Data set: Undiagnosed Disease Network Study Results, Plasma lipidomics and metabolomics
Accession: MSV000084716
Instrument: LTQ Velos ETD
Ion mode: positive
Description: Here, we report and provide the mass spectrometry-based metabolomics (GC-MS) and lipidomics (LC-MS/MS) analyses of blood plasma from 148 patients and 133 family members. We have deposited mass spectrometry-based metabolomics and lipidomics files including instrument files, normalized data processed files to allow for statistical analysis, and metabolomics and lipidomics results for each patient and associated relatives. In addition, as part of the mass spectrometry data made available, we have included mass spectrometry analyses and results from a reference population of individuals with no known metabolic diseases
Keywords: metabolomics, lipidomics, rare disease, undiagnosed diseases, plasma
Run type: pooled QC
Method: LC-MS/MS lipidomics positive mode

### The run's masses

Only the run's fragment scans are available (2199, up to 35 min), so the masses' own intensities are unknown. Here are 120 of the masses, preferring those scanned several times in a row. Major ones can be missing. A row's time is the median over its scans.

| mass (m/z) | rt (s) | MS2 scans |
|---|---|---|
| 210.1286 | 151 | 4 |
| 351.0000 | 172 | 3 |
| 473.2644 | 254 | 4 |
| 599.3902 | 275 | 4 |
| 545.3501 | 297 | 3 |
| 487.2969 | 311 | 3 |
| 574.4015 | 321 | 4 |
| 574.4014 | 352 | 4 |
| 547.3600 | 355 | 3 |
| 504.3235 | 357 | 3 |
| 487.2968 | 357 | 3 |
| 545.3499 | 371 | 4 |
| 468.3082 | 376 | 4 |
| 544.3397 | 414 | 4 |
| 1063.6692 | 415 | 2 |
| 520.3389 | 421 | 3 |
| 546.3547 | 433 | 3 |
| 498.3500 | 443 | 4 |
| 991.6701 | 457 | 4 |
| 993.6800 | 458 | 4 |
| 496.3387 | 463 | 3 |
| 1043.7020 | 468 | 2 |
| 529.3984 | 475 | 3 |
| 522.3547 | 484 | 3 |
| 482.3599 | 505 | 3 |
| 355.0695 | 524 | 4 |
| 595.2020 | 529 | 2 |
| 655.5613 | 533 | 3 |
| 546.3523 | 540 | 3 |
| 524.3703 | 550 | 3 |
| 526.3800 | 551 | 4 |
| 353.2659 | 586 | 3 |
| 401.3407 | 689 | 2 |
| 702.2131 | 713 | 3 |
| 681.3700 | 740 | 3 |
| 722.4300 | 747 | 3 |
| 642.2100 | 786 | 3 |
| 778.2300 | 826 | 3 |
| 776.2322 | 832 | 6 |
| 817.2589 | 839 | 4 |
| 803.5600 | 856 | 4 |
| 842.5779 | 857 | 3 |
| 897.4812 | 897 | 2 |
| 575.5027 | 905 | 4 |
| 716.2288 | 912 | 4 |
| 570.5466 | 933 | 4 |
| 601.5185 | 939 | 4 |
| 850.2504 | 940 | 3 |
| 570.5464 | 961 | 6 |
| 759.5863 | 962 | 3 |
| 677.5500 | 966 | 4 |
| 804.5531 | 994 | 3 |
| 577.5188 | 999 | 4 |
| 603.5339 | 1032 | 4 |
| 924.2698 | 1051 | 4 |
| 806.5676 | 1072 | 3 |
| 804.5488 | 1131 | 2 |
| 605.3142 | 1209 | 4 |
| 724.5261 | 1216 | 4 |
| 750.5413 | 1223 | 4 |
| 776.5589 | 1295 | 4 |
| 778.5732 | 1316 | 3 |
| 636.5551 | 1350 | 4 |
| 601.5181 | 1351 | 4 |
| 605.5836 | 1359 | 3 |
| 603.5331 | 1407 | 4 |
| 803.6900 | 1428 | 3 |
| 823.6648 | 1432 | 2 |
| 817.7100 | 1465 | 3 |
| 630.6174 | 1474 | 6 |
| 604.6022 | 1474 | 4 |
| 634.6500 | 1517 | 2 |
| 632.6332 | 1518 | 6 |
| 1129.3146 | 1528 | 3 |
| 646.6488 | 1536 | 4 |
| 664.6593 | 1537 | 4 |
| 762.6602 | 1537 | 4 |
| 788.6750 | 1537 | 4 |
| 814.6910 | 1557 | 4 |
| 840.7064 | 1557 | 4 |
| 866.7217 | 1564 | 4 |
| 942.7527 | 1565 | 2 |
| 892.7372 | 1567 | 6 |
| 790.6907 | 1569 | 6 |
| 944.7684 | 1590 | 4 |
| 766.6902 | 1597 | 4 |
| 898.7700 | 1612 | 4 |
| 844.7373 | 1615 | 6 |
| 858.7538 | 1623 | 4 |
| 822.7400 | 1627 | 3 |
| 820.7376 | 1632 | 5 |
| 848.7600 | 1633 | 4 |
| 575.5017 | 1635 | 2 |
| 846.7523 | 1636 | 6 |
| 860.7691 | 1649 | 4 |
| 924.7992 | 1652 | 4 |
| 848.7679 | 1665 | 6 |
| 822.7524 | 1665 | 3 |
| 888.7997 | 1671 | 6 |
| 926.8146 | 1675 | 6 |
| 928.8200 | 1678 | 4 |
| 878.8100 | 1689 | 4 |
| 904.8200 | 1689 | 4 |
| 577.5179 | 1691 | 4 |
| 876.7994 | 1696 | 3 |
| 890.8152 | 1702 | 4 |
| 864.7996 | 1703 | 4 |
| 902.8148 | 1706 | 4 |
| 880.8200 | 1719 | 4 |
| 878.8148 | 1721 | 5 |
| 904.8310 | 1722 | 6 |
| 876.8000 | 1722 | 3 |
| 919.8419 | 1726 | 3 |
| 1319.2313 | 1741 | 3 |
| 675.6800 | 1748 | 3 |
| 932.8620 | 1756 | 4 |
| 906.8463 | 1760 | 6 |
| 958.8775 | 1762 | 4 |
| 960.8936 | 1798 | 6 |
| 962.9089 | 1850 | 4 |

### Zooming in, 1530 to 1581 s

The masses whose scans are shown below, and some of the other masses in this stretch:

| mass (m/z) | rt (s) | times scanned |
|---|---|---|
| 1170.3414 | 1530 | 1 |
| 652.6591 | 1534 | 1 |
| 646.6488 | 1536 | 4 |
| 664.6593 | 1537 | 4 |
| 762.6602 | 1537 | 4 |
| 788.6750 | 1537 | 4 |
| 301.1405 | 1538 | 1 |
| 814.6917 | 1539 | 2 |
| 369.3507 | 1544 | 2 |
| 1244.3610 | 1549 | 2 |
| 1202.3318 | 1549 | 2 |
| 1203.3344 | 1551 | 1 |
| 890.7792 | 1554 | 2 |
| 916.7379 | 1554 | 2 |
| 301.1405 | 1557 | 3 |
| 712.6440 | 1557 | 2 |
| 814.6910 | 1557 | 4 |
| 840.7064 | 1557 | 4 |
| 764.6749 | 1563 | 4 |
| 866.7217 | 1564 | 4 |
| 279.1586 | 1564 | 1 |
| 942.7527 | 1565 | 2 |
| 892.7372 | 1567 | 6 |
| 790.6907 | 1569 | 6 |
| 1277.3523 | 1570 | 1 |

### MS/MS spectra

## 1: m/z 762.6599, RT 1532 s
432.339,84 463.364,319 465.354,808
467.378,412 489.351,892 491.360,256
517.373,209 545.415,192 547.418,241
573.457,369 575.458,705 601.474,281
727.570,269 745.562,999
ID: Ion formula C47H88NO6+; adduct and structure open. This scan alone may not settle the call. Some main peaks are unassigned, so the spectrum may be mixed.

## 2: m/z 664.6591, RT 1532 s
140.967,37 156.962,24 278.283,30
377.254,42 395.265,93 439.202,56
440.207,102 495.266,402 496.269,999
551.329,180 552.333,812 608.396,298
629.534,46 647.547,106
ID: Best ion formula, uncertain: C43H86NO3+. Some main peaks are unassigned, so the spectrum may be mixed.

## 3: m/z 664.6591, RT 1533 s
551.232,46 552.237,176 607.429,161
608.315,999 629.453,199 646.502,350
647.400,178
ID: Ion formula C43H86NO3+; adduct and structure open. This scan alone may not settle the call. Some main peaks are unassigned, so the spectrum may be mixed.

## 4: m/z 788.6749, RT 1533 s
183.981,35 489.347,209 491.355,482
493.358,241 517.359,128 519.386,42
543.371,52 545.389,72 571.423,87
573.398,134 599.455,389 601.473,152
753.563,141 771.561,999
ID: Best ion formula, uncertain: C49H90NO6+. This scan alone may not settle the call. Some main peaks are unassigned, so the spectrum may be mixed.

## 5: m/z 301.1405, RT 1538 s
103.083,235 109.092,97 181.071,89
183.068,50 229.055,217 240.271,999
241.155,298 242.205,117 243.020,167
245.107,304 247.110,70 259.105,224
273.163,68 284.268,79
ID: Best ion formula, uncertain: C16H22NaO4+. This scan alone may not settle the call. Some main peaks are unassigned, so the spectrum may be mixed.

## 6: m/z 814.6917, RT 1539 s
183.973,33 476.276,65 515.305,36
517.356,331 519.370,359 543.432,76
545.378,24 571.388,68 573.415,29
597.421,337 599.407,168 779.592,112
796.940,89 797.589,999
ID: Best ion formula, uncertain: C51H92NO6+. This scan alone may not settle the call. Some main peaks are unassigned, so the spectrum may be mixed.

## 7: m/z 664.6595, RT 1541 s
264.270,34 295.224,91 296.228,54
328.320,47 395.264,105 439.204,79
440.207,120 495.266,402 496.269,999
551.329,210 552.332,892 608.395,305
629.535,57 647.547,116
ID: Best ion formula, uncertain: C43H86NO3+. Some main peaks are unassigned, so the spectrum may be mixed.

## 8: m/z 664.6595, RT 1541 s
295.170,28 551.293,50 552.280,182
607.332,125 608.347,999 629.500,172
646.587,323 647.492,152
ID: Best ion formula, uncertain: C43H86NO3+. This scan alone may not settle the call. Some main peaks are unassigned, so the spectrum may be mixed.

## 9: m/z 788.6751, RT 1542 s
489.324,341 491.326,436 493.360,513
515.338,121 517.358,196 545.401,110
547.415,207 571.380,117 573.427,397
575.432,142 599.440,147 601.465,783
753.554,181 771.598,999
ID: Best ion formula, uncertain: C49H90NO6+. Some main peaks are unassigned, so the spectrum may be mixed.

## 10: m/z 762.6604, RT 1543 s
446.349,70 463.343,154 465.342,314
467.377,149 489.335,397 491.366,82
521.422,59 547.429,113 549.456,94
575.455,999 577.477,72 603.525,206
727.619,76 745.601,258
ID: Best ion formula, uncertain: C47H88NO6+. This scan alone may not settle the call.
Assigned peaks:
- 603.525 = C38H69NO4+•
- 575.455 = C35H61NO5+•
- 521.422 = C32H57O5+
- 463.343 = C28H47O5+
- 446.349 = C24H48NO6+

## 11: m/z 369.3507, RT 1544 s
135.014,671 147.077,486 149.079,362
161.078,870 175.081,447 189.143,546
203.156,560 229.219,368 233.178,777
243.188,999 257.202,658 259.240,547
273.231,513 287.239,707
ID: Ion formula C27H45+; adduct and structure open. This scan alone may not settle the call. Some main peaks are unassigned, so the spectrum may be mixed.

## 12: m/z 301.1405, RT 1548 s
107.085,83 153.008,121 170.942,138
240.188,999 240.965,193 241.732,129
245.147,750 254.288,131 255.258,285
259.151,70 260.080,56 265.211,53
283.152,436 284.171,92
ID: Best ion formula, uncertain: C16H22NaO4+. This scan alone may not settle the call. Some main peaks are unassigned, so the spectrum may be mixed.

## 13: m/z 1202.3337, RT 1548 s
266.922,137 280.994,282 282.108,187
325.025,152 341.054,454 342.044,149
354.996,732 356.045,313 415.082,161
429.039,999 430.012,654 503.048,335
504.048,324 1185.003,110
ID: Reads as siloxane background ion. This scan alone may not settle the call.

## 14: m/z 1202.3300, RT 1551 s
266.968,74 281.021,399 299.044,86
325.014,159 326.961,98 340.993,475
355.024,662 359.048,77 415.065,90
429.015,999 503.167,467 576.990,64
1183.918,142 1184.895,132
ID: Reads as siloxane background ion. This scan alone may not settle the call.

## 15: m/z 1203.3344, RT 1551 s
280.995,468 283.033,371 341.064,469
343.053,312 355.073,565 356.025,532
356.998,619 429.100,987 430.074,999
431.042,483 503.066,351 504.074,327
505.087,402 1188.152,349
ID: Reads as siloxane background ion. This scan alone may not settle the call.

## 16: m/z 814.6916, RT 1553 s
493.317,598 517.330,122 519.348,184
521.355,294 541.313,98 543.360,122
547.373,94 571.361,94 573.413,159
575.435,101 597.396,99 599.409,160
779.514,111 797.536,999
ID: Ion formula C51H92NO6+; adduct and structure open. This scan alone may not settle the call. Some main peaks are unassigned, so the spectrum may be mixed.

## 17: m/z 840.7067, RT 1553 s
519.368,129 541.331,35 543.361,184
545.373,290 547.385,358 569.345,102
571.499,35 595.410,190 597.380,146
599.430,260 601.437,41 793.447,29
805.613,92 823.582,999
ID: Best ion formula, uncertain: C53H94NO6+. Some main peaks are unassigned, so the spectrum may be mixed.

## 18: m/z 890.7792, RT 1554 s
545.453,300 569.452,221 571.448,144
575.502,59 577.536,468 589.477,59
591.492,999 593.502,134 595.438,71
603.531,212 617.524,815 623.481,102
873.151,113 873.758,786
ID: Ion formula C55H104NO7+; adduct and structure open.

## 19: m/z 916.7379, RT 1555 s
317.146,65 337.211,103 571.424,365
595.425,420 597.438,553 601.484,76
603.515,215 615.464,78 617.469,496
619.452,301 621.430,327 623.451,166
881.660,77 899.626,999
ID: Best ion formula, uncertain: C59H98NO6+.

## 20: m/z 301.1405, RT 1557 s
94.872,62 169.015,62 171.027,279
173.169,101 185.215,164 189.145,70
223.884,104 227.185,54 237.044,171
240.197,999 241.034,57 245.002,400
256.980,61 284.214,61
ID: Best ion formula, uncertain: C16H22NaO4+. This scan alone may not settle the call. Some main peaks are unassigned, so the spectrum may be mixed.

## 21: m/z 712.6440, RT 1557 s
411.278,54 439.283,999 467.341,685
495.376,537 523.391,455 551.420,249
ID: Best ion formula, uncertain: C43H86NO6+. Some main peaks are unassigned, so the spectrum may be mixed.

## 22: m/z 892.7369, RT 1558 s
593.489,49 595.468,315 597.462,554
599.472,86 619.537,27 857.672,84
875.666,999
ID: Best ion formula, uncertain: C57H98NO6+. This scan alone may not settle the call. Some main peaks are unassigned, so the spectrum may be mixed.

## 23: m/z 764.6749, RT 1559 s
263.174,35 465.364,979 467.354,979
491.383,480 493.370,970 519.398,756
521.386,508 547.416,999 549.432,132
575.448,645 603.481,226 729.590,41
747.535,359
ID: Best ion formula, uncertain: C47H90NO6+. Some main peaks are unassigned, so the spectrum may be mixed.

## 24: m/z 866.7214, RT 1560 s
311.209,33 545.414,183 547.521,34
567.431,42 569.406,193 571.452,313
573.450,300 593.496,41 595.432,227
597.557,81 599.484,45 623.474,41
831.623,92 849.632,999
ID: Best ion formula, uncertain: C55H96NO6+. Some main peaks are unassigned, so the spectrum may be mixed.

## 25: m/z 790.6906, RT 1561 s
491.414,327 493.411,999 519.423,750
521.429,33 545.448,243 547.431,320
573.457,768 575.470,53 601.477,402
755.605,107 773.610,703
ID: Best ion formula, uncertain: C49H92NO6+. Some main peaks are unassigned, so the spectrum may be mixed.

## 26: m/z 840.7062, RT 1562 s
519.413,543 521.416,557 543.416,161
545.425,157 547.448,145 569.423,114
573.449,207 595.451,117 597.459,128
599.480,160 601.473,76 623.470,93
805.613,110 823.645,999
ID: Best ion formula, uncertain: C53H94NO6+. Some main peaks are unassigned, so the spectrum may be mixed.

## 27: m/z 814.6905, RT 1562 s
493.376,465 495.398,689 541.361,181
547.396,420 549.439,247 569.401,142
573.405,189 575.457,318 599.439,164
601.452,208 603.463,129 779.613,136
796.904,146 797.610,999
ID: Best ion formula, uncertain: C51H92NO6+. Some main peaks are unassigned, so the spectrum may be mixed.

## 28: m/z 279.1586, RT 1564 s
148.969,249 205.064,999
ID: Ion formula C16H23O4+; adduct and structure open. This scan alone may not settle the call. Some main peaks are unassigned, so the spectrum may be mixed.

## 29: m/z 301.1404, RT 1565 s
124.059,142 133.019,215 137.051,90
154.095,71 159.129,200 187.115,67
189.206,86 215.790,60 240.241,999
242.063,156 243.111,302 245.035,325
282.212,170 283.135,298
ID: Best ion formula, uncertain: C16H22NaO4+. This scan alone may not settle the call. Some main peaks are unassigned, so the spectrum may be mixed.

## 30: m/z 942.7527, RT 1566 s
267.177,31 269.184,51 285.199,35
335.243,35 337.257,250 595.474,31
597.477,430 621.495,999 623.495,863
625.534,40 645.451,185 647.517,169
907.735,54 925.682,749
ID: Ion formula C61H100NO6+; adduct and structure open.

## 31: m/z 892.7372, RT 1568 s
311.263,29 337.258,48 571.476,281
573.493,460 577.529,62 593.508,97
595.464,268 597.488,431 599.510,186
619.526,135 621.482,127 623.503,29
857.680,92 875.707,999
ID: Best ion formula, uncertain: C57H98NO6+. This scan alone may not settle the call.

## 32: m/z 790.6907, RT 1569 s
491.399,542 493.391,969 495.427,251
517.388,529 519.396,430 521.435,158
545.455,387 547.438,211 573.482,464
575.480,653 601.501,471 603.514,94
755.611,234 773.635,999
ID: Best ion formula, uncertain: C49H92NO6+.

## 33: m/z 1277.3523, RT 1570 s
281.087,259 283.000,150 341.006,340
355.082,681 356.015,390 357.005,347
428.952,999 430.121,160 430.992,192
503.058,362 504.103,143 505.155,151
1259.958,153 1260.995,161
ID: Reads as siloxane background ion. This scan alone may not settle the call.

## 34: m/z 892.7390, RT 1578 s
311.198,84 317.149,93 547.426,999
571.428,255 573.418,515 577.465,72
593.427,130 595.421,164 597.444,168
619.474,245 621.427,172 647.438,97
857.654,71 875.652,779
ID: Best ion formula, uncertain: C57H98NO6+.
Assigned peaks:
- 619.474 = C41H63O4+
- 595.421 = C37H57NO5+•
- 573.418 = C35H57O6+
- 547.426 = C33H57NO5+•

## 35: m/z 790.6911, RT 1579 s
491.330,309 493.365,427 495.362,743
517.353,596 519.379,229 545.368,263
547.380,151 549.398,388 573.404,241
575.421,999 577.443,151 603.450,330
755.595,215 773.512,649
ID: Best ion formula, uncertain: C49H92NO6+. This scan alone may not settle the call. Some main peaks are unassigned, so the spectrum may be mixed.

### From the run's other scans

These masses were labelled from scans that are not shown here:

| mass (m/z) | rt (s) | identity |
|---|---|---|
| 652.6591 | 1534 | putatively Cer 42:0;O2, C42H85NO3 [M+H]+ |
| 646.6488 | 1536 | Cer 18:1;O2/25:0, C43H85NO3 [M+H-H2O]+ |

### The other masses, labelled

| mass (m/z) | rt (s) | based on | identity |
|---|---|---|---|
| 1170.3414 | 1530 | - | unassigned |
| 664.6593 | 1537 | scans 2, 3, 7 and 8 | tentatively C43H86NO3+ (the spectrum may be mixed) |
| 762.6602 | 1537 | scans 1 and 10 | probably C47H88NO6+ (the spectrum may be mixed) |
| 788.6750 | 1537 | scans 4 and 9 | tentatively C49H90NO6+ (the spectrum may be mixed) |
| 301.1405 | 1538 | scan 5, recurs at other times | tentatively C16H22NaO4+ (the spectrum may be mixed) (perhaps background, or a peak's tail) |
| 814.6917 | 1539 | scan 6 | tentatively C51H92NO6+ (the spectrum may be mixed) |
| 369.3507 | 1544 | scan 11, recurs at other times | probably C27H45+ (the spectrum may be mixed) (perhaps background, or a peak's tail) |
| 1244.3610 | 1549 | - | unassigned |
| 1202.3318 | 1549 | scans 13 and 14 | probably a siloxane background ion |
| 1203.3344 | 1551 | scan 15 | probably a siloxane background ion |
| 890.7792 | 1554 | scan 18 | probably C55H104NO7+ |
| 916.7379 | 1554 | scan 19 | tentatively C59H98NO6+ |
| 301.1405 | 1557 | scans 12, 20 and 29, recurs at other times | tentatively C16H22NaO4+ (the spectrum may be mixed) (perhaps background, or a peak's tail) |
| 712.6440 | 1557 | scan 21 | tentatively C43H86NO6+ (the spectrum may be mixed) |
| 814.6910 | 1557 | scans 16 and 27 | probably C51H92NO6+ (the spectrum may be mixed) |
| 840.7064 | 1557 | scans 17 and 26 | tentatively C53H94NO6+ (the spectrum may be mixed) |
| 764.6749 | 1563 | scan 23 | tentatively C47H90NO6+ (the spectrum may be mixed) |
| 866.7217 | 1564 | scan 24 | tentatively C55H96NO6+ (the spectrum may be mixed) |
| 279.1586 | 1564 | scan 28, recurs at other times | probably C16H23O4+ (the spectrum may be mixed) (perhaps background, or a peak's tail) |
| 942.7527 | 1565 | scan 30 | probably C61H100NO6+ |
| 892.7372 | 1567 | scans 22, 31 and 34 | tentatively C57H98NO6+ (the spectrum may be mixed) |
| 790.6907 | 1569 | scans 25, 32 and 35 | tentatively C49H92NO6+ (the spectrum may be mixed) |
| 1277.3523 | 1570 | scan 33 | probably a siloxane background ion |